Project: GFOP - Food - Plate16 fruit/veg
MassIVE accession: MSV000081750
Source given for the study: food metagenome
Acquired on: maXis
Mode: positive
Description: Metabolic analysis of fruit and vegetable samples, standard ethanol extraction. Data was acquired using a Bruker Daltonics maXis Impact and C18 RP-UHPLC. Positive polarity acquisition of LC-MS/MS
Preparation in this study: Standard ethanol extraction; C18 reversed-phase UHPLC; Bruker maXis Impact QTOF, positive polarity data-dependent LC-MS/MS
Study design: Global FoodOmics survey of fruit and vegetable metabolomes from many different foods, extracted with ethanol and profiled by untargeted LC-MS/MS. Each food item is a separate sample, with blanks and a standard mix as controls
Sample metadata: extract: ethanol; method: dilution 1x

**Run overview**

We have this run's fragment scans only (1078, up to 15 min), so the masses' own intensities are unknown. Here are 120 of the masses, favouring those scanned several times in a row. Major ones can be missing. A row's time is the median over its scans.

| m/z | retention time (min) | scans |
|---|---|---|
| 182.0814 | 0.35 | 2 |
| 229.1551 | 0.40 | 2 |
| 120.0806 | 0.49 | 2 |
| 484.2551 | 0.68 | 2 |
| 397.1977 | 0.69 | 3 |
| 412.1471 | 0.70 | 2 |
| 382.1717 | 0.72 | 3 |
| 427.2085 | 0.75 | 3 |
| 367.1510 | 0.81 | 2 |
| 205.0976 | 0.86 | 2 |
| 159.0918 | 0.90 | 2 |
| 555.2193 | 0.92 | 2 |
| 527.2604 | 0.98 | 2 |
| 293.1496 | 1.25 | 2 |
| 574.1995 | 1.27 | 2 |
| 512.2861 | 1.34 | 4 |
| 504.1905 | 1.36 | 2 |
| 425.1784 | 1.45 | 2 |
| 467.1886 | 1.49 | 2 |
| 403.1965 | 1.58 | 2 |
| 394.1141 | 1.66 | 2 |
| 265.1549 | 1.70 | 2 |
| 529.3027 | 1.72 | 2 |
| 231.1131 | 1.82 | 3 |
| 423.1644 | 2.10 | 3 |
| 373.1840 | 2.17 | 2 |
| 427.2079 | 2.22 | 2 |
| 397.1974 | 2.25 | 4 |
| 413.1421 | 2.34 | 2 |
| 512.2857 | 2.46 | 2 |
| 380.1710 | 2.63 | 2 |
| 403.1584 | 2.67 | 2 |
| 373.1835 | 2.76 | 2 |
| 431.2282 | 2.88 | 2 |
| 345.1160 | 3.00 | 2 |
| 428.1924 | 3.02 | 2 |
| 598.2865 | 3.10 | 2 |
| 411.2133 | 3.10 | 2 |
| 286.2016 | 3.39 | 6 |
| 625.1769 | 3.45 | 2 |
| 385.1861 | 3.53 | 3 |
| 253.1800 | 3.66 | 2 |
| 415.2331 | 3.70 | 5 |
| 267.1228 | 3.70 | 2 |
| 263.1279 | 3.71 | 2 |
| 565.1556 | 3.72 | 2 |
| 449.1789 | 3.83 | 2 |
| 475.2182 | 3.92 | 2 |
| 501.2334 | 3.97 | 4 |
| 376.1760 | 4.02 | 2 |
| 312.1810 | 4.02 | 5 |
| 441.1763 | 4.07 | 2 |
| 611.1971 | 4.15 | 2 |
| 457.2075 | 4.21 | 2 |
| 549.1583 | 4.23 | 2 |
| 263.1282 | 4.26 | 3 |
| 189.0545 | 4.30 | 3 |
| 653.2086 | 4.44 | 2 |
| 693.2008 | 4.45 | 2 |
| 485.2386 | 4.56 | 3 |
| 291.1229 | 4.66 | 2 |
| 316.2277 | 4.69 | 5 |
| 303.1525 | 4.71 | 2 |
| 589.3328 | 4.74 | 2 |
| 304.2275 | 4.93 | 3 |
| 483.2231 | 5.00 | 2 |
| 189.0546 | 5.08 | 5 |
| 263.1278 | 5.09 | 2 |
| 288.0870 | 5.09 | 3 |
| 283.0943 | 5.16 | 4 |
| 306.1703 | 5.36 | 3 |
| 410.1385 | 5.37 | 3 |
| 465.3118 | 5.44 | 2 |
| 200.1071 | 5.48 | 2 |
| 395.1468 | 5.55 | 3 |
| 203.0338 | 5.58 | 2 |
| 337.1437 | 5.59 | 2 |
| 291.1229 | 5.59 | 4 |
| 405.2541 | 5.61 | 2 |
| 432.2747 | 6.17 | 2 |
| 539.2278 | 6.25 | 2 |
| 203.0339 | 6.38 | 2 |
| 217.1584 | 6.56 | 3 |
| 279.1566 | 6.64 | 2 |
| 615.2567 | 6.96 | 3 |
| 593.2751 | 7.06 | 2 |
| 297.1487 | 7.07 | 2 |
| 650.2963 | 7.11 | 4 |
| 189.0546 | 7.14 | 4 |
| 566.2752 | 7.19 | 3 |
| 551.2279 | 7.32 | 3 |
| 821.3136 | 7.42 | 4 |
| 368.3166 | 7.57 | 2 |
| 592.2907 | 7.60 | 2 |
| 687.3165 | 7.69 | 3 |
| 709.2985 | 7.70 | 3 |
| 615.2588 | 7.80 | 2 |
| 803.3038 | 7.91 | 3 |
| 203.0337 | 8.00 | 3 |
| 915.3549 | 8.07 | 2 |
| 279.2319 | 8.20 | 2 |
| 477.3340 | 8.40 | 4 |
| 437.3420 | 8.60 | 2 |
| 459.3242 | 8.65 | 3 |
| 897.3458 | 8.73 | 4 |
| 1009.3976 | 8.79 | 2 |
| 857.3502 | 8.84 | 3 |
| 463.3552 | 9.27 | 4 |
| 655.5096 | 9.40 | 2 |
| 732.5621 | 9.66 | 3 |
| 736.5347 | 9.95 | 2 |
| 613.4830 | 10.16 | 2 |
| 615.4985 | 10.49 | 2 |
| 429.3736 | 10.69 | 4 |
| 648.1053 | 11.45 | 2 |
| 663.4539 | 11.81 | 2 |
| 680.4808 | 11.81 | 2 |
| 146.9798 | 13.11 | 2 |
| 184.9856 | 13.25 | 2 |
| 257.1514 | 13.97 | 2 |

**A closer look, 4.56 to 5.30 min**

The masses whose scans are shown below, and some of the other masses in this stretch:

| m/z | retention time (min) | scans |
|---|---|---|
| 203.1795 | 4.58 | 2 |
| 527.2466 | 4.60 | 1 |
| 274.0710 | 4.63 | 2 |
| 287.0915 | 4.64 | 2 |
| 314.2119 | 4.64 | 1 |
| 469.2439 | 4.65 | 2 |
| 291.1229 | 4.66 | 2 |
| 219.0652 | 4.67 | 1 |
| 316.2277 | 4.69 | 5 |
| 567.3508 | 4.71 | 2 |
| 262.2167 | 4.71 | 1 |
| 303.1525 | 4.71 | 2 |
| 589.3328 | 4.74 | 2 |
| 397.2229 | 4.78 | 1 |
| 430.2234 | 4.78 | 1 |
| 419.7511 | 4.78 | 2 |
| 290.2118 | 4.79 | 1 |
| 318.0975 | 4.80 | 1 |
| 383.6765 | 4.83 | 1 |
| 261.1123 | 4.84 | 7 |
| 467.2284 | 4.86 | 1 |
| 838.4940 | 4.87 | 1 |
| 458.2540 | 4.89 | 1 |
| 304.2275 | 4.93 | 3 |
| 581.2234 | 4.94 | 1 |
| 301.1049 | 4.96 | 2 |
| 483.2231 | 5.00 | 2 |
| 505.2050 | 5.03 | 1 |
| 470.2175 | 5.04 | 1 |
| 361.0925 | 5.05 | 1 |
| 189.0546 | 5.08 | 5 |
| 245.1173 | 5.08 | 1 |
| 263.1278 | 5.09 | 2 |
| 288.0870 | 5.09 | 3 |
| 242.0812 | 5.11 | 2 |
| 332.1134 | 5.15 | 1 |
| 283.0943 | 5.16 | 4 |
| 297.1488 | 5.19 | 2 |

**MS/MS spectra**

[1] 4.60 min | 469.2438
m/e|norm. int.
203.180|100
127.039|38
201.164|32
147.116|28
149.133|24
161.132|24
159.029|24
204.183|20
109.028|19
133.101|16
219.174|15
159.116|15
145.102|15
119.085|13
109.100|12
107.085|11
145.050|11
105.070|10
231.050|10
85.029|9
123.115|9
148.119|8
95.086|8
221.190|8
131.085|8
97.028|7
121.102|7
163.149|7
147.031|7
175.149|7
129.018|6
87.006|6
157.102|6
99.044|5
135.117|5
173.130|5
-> Ion formula C24H37O9+; adduct and structure open.
Assigned peaks:
  m/z 231.050 C9H11O7+
  m/z 221.190 C15H25O+
  m/z 219.174 C15H23O+
  m/z 201.164 C15H21+
  m/z 163.149 C12H19+
  m/z 161.132 C12H17+
  m/z 159.116 C12H15+
  m/z 159.029 C6H7O5+
  m/z 149.133 C11H17+
  m/z 147.116 C11H15+
  m/z 145.102 C11H13+
  m/z 145.050 C6H9O4+
  m/z 135.117 C10H15+
  m/z 133.101 C10H13+
  m/z 131.085 C10H11+
  m/z 129.018 C5H5O4+
  m/z 127.039 C6H7O3+
  m/z 121.102 C9H13+
  m/z 119.085 C9H11+
  m/z 109.100 C8H13+
  m/z 109.028 C6H5O2+
  m/z 107.085 C8H11+
  m/z 105.070 C8H9+
  m/z 99.044 C5H7O2+
  m/z 97.028 C5H5O2+
  m/z 95.086 C7H11+
  m/z 85.029 C4H5O2+

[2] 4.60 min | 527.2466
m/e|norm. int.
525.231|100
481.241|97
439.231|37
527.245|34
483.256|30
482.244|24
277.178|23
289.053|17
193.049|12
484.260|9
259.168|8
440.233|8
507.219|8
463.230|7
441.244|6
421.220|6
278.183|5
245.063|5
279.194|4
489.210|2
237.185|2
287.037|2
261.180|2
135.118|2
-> Likely formula C24H40O11 ([M+Na]+, ion C24H40NaO11+).
Assigned peaks:
  m/z 527.245 C24H40NaO11+ precursor
  m/z 483.256 C23H40NaO9+
  m/z 481.241 C23H38NaO9+
  m/z 463.230 C23H36NaO8+
  m/z 441.244 C21H38NaO8+
  m/z 289.053 C9H14NaO9+
  m/z 277.178 C17H25O3+
  m/z 259.168 C15H24NaO2+
  m/z 245.063 C8H14NaO7+
  m/z 193.049 C10H9O4+

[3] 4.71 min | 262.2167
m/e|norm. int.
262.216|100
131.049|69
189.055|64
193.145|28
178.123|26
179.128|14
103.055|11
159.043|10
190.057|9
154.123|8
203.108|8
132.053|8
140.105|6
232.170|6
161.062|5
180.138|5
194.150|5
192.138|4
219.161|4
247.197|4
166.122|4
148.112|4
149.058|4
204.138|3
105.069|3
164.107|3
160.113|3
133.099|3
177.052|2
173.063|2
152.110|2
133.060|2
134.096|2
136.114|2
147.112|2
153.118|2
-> Tentative composition C17H28NO+.
Assigned peaks:
  m/z 262.216 C17H28NO+ precursor
  m/z 232.170 C15H22NO+
  m/z 204.138 C13H18NO+
  m/z 193.145 C12H19NO+•
  m/z 192.138 C12H18NO+
  m/z 180.138 C11H18NO+
  m/z 178.123 C11H16NO+
  m/z 166.122 C10H16NO+
  m/z 164.107 C10H14NO+
  m/z 154.123 C9H16NO+
  m/z 148.112 C10H14N+
  m/z 131.049 C9H7O+
  m/z 105.069 C8H9+
  m/z 103.055 C8H7+
Possible structures for C17H27NO [M+H]+ (probability):
  Amixetrine, CC(C)CCOC(CN1CCCC1)c1ccccc1, p=0.07
  Cryptophorine, CCC=CC=CC=CC=CC1CCC(O)C(C)N1C, p=0.03
  other, p=0.90

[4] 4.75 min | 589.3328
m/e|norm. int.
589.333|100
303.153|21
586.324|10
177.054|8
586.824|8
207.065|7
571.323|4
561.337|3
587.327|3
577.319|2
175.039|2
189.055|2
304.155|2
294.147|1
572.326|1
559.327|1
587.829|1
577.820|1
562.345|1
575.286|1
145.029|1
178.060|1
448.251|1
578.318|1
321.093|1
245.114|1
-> Tentative composition C27H46N6NaO7+.
Assigned peaks:
  m/z 571.323 C27H44N6NaO6+
  m/z 561.337 C26H46N6NaO6+
  m/z 294.147 C17H21NNaO2+
  m/z 189.055 C11H9O3+
  m/z 177.054 C10H9O3+
  m/z 175.039 C10H7O3+
  m/z 145.029 C9H5O2+

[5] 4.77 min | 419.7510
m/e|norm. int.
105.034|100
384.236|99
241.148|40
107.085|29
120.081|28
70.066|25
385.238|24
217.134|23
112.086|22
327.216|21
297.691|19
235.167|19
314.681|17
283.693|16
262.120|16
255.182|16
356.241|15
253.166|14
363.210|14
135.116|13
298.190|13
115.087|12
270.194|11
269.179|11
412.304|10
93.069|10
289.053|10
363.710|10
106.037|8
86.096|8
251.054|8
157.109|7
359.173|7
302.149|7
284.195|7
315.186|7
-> Small ions: 135.116 C10H15+, 120.081 C8H10N+, 115.087 C5H11N2O+, 112.086 C5H10N3+, 107.085 C8H11+, 93.069 C7H9+, 86.096 C5H12N+, 70.066 C4H8N+. No formula scored well. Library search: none.

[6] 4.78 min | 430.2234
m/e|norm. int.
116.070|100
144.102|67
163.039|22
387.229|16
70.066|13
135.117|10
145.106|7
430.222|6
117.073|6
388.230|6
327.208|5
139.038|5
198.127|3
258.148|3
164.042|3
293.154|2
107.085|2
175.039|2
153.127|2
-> Likely formula C24H31NO6 ([M+H]+, ion C24H32NO6+).
Assigned peaks:
  m/z 430.222 C24H32NO6+ precursor
  m/z 163.039 C9H7O3+
  m/z 144.102 C7H14NO2+
  m/z 135.117 C10H15+
  m/z 116.070 C5H10NO2+
  m/z 70.066 C4H8N+

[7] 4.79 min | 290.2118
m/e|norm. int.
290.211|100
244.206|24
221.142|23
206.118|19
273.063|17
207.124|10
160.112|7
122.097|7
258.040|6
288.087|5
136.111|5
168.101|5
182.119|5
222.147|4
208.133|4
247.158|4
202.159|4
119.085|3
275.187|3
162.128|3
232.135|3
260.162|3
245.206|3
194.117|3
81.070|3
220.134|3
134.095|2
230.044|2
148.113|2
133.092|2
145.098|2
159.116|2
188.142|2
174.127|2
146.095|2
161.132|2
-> Tentative composition C18H28NO2+.
Assigned peaks:
  m/z 290.211 C18H28NO2+ precursor
  m/z 275.187 C17H25NO2+•
  m/z 244.206 C17H26N+
  m/z 208.133 C12H18NO2+
  m/z 207.124 C12H17NO2+•
  m/z 206.118 C12H16NO2+
  m/z 202.159 C14H20N+
  m/z 194.117 C11H16NO2+
  m/z 174.127 C12H16N+
  m/z 168.101 C9H14NO2+
  m/z 162.128 C11H16N+
  m/z 161.132 C12H17+
  m/z 160.112 C11H14N+
  m/z 159.116 C12H15+
  m/z 146.095 C10H12N+
  m/z 136.111 C9H14N+
  m/z 134.095 C9H12N+
  m/z 122.097 C8H12N+
  m/z 119.085 C9H11+
  m/z 81.070 C6H9+

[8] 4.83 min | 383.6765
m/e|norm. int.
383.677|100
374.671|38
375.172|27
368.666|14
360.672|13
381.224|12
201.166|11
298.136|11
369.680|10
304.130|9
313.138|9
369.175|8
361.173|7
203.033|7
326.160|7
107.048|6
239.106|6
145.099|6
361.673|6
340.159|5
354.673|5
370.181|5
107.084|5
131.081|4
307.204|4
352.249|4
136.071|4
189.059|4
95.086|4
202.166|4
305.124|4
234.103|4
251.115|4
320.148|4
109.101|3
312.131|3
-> Small ions: 109.101 C8H13+, 95.086 C7H11+. No formula scored well. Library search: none.

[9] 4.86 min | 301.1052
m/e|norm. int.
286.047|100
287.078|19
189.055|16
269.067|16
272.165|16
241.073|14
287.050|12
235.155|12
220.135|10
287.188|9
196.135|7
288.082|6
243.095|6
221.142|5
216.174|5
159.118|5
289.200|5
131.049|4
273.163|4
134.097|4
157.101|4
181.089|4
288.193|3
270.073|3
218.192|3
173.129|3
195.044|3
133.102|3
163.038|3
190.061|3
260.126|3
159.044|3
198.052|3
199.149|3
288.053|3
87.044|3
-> Ion formula C15H18NaO5+; adduct and structure open. This scan alone may not settle the call. Much of the strong signal is not assigned to this ion.

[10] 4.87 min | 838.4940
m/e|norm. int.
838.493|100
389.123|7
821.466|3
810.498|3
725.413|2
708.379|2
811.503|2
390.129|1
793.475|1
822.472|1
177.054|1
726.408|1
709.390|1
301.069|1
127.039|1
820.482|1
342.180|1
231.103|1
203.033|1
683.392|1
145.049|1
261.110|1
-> Mass differences fit NH3 to 821.466, CO to 810.498. Small ions: 127.039 C6H7O3+. No formula scored well. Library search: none.

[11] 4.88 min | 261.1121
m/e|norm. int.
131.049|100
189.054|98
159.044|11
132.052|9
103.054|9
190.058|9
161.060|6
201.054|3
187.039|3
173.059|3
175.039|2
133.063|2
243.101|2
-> Likely formula C15H16O4 ([M+H]+, ion C15H17O4+). Likely class: Coumarins and derivatives.
Assigned peaks:
  m/z 189.054 C11H9O3+
  m/z 161.060 C10H9O2+
  m/z 159.044 C10H7O2+
  m/z 131.049 C9H7O+
  m/z 103.054 C8H7+
Possible structures (probability):
  Meranzin, COc1ccc2ccc(=O)oc2c1CC(O)C(C)(C)O as [M+H-H2O]+, p=0.13
  Isomeranzin, COc1ccc2ccc(=O)oc2c1CC(=O)C(C)C as [M+H]+, p=0.09
  Meranzin, COc1ccc2ccc(=O)oc2c1CC1OC1(C)C as [M+H]+, p=0.08
  other, p=0.70

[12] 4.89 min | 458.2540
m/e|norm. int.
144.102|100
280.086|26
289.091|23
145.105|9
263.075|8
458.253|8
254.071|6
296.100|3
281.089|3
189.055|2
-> Tentative composition C26H36NO6+.
Assigned peaks:
  m/z 458.253 C26H36NO6+ precursor
  m/z 144.102 C7H14NO2+

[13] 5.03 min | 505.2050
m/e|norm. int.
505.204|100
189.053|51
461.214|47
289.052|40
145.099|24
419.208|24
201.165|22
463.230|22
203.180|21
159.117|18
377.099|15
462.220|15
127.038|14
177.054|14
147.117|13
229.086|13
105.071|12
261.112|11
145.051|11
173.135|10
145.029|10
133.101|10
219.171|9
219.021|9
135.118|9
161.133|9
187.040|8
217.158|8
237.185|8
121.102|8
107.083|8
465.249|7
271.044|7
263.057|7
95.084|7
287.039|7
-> Tentative composition C24H34NaO10+.
Assigned peaks:
  m/z 505.204 C24H34NaO10+ precursor
  m/z 461.214 C23H34NaO8+
  m/z 289.052 C9H14NaO9+
  m/z 287.039 C11H11O9+
  m/z 271.044 C11H11O8+
  m/z 261.112 C15H17O4+
  m/z 237.185 C15H25O2+
  m/z 229.086 C14H13O3+
  m/z 219.171 C13H24NaO+
  m/z 217.158 C15H21O+
  m/z 203.180 C15H23+
  m/z 177.054 C10H9O3+
  m/z 159.117 C12H15+
  m/z 147.117 C11H15+
  m/z 145.029 C9H5O2+
  m/z 133.101 C10H13+
  m/z 127.038 C6H7O3+
  m/z 121.102 C9H13+

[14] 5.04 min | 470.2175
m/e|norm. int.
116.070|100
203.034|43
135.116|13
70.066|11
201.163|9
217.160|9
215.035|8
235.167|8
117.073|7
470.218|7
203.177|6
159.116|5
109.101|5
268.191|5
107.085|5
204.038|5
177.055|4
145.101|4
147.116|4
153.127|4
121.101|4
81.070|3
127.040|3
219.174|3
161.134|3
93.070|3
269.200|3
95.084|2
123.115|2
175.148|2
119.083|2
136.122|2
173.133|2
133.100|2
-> Tentative composition C26H32NO7+.
Assigned peaks:
  m/z 470.218 C26H32NO7+ precursor
  m/z 268.191 C15H26NO3+
  m/z 203.034 C11H7O4+
  m/z 201.163 C15H21+
  m/z 177.055 C10H9O3+
  m/z 159.116 C12H15+
  m/z 147.116 C11H15+
  m/z 145.101 C11H13+
  m/z 135.116 C10H15+
  m/z 116.070 C5H10NO2+
  m/z 109.101 C8H13+
  m/z 107.085 C8H11+
  m/z 70.066 C4H8N+

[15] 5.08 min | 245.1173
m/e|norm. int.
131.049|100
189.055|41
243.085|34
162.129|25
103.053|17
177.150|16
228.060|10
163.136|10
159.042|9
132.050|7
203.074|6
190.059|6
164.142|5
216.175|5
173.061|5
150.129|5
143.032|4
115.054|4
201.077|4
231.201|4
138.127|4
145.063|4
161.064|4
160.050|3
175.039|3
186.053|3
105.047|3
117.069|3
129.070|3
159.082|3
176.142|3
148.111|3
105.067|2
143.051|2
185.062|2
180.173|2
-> Likely Osthole, COc1ccc2ccc(=O)oc2c1CC=C(C)C or a close isomer (C15H16O3, [M+H]+).
Assigned peaks:
  m/z 189.055 C11H9O3+
  m/z 131.049 C9H7O+
  m/z 115.054 C9H7+
Possible structures (probability):
  Osthole, COc1ccc2ccc(=O)oc2c1CC=C(C)C as [M+H]+, p=0.39
  7-methoxy-8-(3-methylbut-3-enyl)chromen-2-one, C=C(C)CCc1c(OC)ccc2ccc(=O)oc12 as [M+H]+, p=0.07
  COc1ccc2ccc(=O)oc2c1CC(O)C(C)C as [M+H-H2O]+ (in silico), p=0.03
  other, p=0.51

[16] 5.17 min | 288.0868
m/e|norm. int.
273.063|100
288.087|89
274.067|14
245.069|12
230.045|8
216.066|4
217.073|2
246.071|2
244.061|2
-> Likely formula C15H13NO5 ([M+H]+, ion C15H14NO5+).
Assigned peaks:
  m/z 288.087 C15H14NO5+ precursor
  m/z 273.063 C14H11NO5+•
  m/z 245.069 C13H11NO4+•
  m/z 230.045 C12H8NO4+
  m/z 216.066 C12H10NO3+

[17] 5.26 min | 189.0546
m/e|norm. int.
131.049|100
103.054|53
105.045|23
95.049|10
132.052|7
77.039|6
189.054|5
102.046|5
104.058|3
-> Ion formula C11H9O3+; adduct and structure open.
Assigned peaks:
  m/z 189.054 C11H9O3+ precursor
  m/z 131.049 C9H7O+
  m/z 103.054 C8H7+
  m/z 77.039 C6H5+

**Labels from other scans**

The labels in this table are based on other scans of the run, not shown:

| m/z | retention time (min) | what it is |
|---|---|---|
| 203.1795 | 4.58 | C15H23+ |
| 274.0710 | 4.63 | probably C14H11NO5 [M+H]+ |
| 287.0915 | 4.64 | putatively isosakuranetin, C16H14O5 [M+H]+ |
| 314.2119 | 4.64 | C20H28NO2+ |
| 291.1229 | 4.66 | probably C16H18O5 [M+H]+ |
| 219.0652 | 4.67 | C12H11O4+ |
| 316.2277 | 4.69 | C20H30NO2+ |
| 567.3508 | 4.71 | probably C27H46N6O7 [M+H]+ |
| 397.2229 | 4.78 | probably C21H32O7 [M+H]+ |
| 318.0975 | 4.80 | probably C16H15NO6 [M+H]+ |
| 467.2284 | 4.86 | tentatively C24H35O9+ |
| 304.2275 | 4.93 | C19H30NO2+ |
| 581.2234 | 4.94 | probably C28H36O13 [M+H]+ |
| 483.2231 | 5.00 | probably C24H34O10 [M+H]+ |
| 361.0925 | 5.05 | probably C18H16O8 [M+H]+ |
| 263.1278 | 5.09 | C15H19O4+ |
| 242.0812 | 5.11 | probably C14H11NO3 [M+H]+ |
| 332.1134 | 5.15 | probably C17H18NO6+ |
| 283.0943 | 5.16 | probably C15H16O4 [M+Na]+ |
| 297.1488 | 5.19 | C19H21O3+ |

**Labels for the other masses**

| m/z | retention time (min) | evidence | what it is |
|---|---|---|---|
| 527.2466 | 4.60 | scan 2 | probably C24H40O11 [M+Na]+ |
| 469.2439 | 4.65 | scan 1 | C24H37O9+ |
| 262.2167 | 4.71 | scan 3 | tentatively C17H28NO+ |
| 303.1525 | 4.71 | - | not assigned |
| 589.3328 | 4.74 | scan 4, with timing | probably [M+Na]+ of the molecule that gives 567.3508 (C27H46N6O7) |
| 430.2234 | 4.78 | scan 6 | probably C24H31NO6 [M+H]+ |
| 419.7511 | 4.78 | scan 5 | not assigned |
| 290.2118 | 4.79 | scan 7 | tentatively C18H28NO2+ |
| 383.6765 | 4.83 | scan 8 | not assigned |
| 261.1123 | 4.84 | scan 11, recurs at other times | probably C15H16O4 [M+H]+ (perhaps background, or a peak's tail) |
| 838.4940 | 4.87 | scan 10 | not assigned |
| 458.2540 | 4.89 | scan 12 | tentatively C26H36NO6+ |
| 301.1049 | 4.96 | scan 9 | probably C15H18NaO5+ (the spectrum may be mixed) |
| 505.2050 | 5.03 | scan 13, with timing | probably [M+Na]+ of the molecule that gives 483.2231 (C24H34O10) |
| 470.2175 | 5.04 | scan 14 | tentatively C26H32NO7+ |
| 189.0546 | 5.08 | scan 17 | C11H9O3+ |
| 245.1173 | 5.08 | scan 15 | likely Osthole or an isomer, C15H16O3 [M+H]+ |
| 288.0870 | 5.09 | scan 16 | probably C15H13NO5 [M+H]+ |

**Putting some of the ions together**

- At 4.71 min, 2 masses probably come from one molecule, C27H46N6O7: 567.3508 [M+H]+ and 589.3328 [M+Na]+.
- At 5.00 min, 2 masses probably come from one molecule, C24H34O10: 483.2231 [M+H]+ and 505.2050 [M+Na]+.